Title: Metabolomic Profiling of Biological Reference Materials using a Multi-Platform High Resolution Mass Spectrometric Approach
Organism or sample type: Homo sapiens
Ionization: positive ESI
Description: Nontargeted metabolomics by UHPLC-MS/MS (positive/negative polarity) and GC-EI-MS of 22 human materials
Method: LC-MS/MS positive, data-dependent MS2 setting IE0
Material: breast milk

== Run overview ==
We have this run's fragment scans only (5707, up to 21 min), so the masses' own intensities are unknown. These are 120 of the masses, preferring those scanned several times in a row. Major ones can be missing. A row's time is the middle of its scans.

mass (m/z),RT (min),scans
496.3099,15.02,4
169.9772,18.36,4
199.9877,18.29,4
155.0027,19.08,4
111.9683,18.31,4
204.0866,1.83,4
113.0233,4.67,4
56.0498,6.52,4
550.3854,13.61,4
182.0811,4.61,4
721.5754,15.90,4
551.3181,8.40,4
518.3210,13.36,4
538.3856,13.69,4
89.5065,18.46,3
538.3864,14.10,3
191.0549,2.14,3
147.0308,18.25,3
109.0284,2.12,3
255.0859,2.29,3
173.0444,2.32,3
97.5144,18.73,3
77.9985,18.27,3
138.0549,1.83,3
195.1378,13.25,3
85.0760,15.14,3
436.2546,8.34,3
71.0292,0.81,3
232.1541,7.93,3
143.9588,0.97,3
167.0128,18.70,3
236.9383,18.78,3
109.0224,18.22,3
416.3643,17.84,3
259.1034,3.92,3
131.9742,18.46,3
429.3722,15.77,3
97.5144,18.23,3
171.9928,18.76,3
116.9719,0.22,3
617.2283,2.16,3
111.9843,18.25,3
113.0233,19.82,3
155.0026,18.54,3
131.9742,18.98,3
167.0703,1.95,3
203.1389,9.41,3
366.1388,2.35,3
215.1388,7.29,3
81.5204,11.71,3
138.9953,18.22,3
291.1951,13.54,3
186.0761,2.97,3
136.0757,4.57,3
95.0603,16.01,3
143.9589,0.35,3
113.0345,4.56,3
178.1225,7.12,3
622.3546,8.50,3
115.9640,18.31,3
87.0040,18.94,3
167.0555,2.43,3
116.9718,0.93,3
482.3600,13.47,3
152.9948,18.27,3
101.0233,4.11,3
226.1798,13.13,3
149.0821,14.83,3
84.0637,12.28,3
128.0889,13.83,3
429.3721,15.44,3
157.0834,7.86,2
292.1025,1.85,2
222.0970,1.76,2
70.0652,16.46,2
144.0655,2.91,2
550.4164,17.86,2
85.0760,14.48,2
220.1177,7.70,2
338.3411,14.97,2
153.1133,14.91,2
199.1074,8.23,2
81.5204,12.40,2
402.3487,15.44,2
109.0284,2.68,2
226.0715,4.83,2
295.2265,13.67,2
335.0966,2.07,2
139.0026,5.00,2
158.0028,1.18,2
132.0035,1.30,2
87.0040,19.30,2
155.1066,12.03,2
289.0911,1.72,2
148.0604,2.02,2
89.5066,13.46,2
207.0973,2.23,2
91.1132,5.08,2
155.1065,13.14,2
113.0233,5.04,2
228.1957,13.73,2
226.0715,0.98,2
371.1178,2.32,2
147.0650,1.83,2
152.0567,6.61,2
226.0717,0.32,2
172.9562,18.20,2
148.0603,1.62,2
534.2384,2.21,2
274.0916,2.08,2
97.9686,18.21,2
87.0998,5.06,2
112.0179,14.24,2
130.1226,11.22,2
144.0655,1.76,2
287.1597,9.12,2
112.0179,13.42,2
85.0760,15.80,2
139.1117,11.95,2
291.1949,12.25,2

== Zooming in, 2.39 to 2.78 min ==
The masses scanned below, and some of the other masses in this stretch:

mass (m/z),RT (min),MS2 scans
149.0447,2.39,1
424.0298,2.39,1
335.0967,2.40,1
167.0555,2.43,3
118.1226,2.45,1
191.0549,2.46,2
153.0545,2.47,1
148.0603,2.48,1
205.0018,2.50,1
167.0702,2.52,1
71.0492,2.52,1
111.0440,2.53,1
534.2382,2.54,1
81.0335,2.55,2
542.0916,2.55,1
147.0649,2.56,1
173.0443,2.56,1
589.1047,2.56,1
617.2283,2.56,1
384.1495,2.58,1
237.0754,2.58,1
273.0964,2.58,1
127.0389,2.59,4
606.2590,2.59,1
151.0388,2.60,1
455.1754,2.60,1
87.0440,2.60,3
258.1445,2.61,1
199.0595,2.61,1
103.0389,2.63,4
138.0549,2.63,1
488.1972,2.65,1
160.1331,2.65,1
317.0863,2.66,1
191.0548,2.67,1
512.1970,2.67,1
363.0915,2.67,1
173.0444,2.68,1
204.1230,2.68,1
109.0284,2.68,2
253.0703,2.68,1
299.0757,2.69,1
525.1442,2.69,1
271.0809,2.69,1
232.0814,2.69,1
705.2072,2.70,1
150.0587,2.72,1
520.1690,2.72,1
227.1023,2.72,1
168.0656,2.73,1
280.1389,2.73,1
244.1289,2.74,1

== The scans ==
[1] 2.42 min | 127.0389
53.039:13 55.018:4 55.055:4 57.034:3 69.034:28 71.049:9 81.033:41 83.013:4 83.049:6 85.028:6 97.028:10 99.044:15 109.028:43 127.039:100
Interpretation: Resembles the [M+H-H2O]+ spectrum of Monomethyl glutaric acid (COC(=O)CCCC(=O)O, m/z 129.0546); the precursor differs by -H2. (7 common, 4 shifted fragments) That gives C6H7O3+. Treat the relationship as a lead only.

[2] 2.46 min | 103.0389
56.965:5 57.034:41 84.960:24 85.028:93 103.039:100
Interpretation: Fragment formulas: 85.028 C4H5O2+, 57.034 C3H5O+. Ion C4H7O3+, likely [M+H]+ of C4H6O3; structure open.
Chance of each structure for C4H6O3 [M+H]+:
  0.09 Acetoacetic acid, CC(=O)CC(=O)O
  0.06 O=C1CC(O)CO1
  0.05 3,4-dihydroxybut-3-en-2-one, CC(=O)C(O)=CO
  0.80 something else

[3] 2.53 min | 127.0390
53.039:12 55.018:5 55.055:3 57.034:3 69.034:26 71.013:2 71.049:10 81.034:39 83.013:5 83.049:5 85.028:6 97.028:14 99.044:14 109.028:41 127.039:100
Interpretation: Fragment formulas: 109.028 C6H5O2+, 81.034 C5H5O+. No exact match. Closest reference: Monomethyl glutaric acid, COC(=O)CCCC(=O)O ([M+H-H2O]+ 129.0546), shifted by -2.0157 (-H2). 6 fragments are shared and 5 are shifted. That gives C6H7O3+. The formula is firmer than the structure.

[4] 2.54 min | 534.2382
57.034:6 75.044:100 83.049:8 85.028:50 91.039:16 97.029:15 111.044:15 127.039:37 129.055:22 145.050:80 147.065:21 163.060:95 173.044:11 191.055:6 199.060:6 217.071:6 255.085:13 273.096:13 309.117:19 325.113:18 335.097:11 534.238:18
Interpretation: Ion C20H40NO15+, likely [M+NH4]+ of C20H36O15; structure open. Class: Organooxygen compounds.

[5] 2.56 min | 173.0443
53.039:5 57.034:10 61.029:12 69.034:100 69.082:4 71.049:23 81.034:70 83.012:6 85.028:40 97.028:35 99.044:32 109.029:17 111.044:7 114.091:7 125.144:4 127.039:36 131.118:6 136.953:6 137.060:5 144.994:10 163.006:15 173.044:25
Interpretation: Composition C7H9O5+; not identified further.

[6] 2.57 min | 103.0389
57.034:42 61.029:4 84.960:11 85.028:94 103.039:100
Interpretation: Best ion formula, uncertain: C4H7O3+.

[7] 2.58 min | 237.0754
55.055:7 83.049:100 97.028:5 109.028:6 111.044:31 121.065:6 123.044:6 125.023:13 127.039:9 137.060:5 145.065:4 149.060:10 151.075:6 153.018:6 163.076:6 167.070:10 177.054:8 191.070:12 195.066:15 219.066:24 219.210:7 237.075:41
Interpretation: Assigned product ions: 219.066 C12H11O4+, 195.066 C10H11O4+, 191.070 C11H11O3+, 125.023 C6H5O3+, 111.044 C6H7O2+, 83.049 C5H7O+. Composition C12H13O5+; not identified further.

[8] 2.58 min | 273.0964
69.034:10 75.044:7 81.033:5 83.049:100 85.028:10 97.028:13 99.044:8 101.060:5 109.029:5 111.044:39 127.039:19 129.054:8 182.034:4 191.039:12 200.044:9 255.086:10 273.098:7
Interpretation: Composition C12H17O7+; not identified further.

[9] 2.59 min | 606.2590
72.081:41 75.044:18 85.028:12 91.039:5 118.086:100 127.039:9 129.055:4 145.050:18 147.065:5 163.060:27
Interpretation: Best ion formula, uncertain: C23H44NO17+.

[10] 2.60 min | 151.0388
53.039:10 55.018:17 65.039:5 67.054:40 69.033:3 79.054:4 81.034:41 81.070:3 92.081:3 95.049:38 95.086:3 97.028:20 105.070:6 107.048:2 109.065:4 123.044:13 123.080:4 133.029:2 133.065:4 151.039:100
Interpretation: Composition C8H7O3+; not identified further.

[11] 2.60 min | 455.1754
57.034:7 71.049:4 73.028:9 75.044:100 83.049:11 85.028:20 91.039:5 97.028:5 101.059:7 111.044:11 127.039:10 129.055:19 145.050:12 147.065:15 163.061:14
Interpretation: Fragment formulas: 85.028 C4H5O2+, 75.044 C3H7O2+. Composition C18H31O13+; not identified further. Class: Organooxygen compounds.

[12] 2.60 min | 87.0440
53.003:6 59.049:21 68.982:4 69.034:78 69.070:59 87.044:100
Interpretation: Ion C4H7O2+, likely [M+H]+ of C4H6O2; structure open.
Chance of each structure for C4H6O2 [M+H]+:
  0.05 1,4-Butynediol, OCC#CCO
  0.03 O=C1CCOC1
  0.03 CC(=O)C(C)=O
  0.89 something else

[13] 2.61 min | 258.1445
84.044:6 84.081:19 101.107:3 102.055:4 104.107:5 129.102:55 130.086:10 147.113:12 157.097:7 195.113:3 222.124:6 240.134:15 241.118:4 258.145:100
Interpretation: Composition C11H20N3O4+; not identified further. Class: Carboxylic acids and derivatives.

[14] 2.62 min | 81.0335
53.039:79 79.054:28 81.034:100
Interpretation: Composition C5H5O+; not identified further.

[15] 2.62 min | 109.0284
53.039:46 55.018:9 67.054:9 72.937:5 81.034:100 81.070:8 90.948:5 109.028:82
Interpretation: Composition C6H5O2+; not identified further.
Chance of each structure:
  0.27 1,4-benzoquinone, O=C1C=CC(=O)C=C1 as [M+H]+
  0.10 5-Hydroxymethyl-2-furancarboxaldehyde, O=Cc1ccc(CO)o1 as [M+H-H2O]+
  0.06 1,2-Benzoquinone, O=C1C=CC=CC1=O as [M+H]+
  0.57 something else

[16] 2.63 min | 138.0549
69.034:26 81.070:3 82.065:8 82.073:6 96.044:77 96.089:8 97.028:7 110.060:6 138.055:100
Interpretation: Composition C7H8NO2+; not identified further.

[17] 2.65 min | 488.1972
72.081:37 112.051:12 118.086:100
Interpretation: Small ions: 118.086 C5H12NO2+, 112.051 C4H6N3O+, 72.081 C4H10N+.

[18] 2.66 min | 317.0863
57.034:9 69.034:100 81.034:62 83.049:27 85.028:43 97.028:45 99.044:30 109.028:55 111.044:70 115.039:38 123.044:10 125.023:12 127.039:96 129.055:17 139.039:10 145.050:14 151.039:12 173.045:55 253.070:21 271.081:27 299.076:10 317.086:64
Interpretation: Composition C13H17O9+; not identified further.

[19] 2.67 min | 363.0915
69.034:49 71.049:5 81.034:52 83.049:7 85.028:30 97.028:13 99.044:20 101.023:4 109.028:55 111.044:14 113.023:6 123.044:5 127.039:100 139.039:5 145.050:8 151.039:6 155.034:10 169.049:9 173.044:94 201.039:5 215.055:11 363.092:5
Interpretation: Level 4: C14H19O11+.

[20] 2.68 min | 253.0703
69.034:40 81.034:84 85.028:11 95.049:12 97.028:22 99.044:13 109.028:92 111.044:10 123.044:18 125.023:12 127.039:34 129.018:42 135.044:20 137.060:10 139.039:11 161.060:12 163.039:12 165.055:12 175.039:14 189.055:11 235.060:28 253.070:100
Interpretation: Composition C12H13O6+; not identified further.

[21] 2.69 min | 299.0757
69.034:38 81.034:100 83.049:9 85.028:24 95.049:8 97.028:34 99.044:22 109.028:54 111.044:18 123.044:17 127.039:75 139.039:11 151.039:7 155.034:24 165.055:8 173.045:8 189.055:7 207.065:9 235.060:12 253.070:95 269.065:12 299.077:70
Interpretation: Composition C13H15O8+; not identified further.

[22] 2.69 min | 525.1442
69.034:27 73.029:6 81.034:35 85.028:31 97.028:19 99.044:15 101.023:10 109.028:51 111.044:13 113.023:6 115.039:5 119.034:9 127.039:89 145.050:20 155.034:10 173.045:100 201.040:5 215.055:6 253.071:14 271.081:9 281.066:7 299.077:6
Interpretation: Assigned ions: 173.045 C7H9O5+, 127.039 C6H7O3+, 109.028 C6H5O2+. Best ion formula, uncertain: C20H29O16+.

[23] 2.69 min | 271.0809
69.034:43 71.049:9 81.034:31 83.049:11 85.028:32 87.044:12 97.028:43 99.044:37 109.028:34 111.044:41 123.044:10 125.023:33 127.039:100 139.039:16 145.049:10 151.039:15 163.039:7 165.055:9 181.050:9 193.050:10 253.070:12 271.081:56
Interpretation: Assigned product ions: 127.039 C6H7O3+, 111.044 C6H7O2+, 97.028 C5H5O2+, 69.034 C4H5O+. Composition C12H15O7+; not identified further.

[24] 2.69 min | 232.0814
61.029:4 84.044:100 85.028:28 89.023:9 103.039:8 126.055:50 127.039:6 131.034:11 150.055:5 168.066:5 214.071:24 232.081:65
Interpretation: Composition C9H14NO6+; not identified further.

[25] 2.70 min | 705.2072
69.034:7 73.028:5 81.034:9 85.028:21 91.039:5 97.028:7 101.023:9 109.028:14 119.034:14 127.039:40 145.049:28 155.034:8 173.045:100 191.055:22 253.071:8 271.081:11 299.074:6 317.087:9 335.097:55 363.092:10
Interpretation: Best ion formula, uncertain: C26H41O22+.

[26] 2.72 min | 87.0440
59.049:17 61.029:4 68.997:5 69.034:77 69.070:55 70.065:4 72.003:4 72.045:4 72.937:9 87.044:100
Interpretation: Ion C4H7O2+, likely [M+H]+ of C4H6O2; structure open.
Chance of each structure for C4H6O2 [M+H]+:
  0.04 CC(=O)C(C)=O
  0.04 Cyclopropane carboxylic acid, O=C(O)C1CC1
  0.04 Vinyl acetate, C=COC(C)=O
  0.03 gamma-Butyrolactone, O=C1CCCO1
  0.03 Methacrylic acid, C=C(C)C(=O)O
  0.82 something else

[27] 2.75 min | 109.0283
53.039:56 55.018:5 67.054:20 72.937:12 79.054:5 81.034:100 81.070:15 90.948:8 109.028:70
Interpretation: Composition C6H5O2+; not identified further.
Chance of each structure:
  0.09 5-Hydroxymethyl-2-furancarboxaldehyde, O=Cc1ccc(CO)o1 as [M+H-H2O]+
  0.04 pyrylium-3-carbaldehyde, O=Cc1ccc[o+]c1 as [M]+
  0.04 1,4-benzoquinone, O=C1C=CC(=O)C=C1 as [M+H]+
  0.04 4-oxohexa-2,5-dienoic acid, C=CC(=O)C=CC(=O)O as [M+H-H2O]+
  0.79 something else

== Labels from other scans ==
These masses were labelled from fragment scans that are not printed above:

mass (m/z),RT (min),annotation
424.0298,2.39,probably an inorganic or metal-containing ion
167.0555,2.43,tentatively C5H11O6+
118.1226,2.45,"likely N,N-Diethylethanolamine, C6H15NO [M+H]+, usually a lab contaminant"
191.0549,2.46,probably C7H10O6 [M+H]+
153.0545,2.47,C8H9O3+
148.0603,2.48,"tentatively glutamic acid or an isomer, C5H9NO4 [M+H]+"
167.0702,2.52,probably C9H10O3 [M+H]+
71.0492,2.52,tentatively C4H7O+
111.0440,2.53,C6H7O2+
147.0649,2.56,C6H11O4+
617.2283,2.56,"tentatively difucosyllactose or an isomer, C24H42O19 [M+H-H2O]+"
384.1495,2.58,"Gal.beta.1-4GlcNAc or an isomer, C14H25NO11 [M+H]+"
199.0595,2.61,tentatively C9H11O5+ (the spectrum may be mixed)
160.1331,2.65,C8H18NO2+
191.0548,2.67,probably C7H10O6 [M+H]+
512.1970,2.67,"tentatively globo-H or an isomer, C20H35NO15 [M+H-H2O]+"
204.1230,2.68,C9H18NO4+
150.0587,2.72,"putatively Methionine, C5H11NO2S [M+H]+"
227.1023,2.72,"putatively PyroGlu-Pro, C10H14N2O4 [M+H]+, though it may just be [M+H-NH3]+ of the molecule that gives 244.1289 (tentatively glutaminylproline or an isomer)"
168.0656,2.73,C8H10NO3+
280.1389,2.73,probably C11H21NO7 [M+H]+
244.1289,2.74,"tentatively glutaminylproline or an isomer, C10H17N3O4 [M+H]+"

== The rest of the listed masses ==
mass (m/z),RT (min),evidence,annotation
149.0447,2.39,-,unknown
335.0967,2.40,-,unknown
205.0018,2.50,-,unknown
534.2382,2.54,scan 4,probably C20H36O15 [M+NH4]+
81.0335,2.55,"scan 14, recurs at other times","C5H5O+ (perhaps background, or a peak's tail)"
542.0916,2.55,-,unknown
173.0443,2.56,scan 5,C7H9O5+
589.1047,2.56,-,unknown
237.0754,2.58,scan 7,C12H13O5+
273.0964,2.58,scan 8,C12H17O7+
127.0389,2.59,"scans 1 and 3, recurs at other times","C6H7O3+ (perhaps background, or a peak's tail)"
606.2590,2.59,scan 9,tentatively C23H44NO17+
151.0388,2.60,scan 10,C8H7O3+
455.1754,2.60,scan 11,C18H31O13+
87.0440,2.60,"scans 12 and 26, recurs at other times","probably C4H6O2 [M+H]+ (perhaps background, or a peak's tail)"
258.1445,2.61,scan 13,C11H20N3O4+
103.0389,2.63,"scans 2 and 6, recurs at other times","probably C4H6O3 [M+H]+ (perhaps background, or a peak's tail)"
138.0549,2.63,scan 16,C7H8NO2+
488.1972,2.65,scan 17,unknown
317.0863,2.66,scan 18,C13H17O9+
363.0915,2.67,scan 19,C14H19O11+
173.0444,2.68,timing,probably [M+H-H2O]+ of the molecule that gives 191.0548 (C7H10O6)
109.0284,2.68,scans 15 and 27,C6H5O2+
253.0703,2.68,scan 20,C12H13O6+
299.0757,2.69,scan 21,C13H15O8+
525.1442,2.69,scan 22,tentatively C20H29O16+
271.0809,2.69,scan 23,C12H15O7+
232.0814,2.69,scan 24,C9H14NO6+
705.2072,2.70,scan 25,tentatively C26H41O22+
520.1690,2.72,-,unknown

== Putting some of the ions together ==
- At 2.67 min, 2 masses probably come from one molecule, C7H10O6: 191.0548 [M+H]+ and 173.0444 [M+H-H2O]+.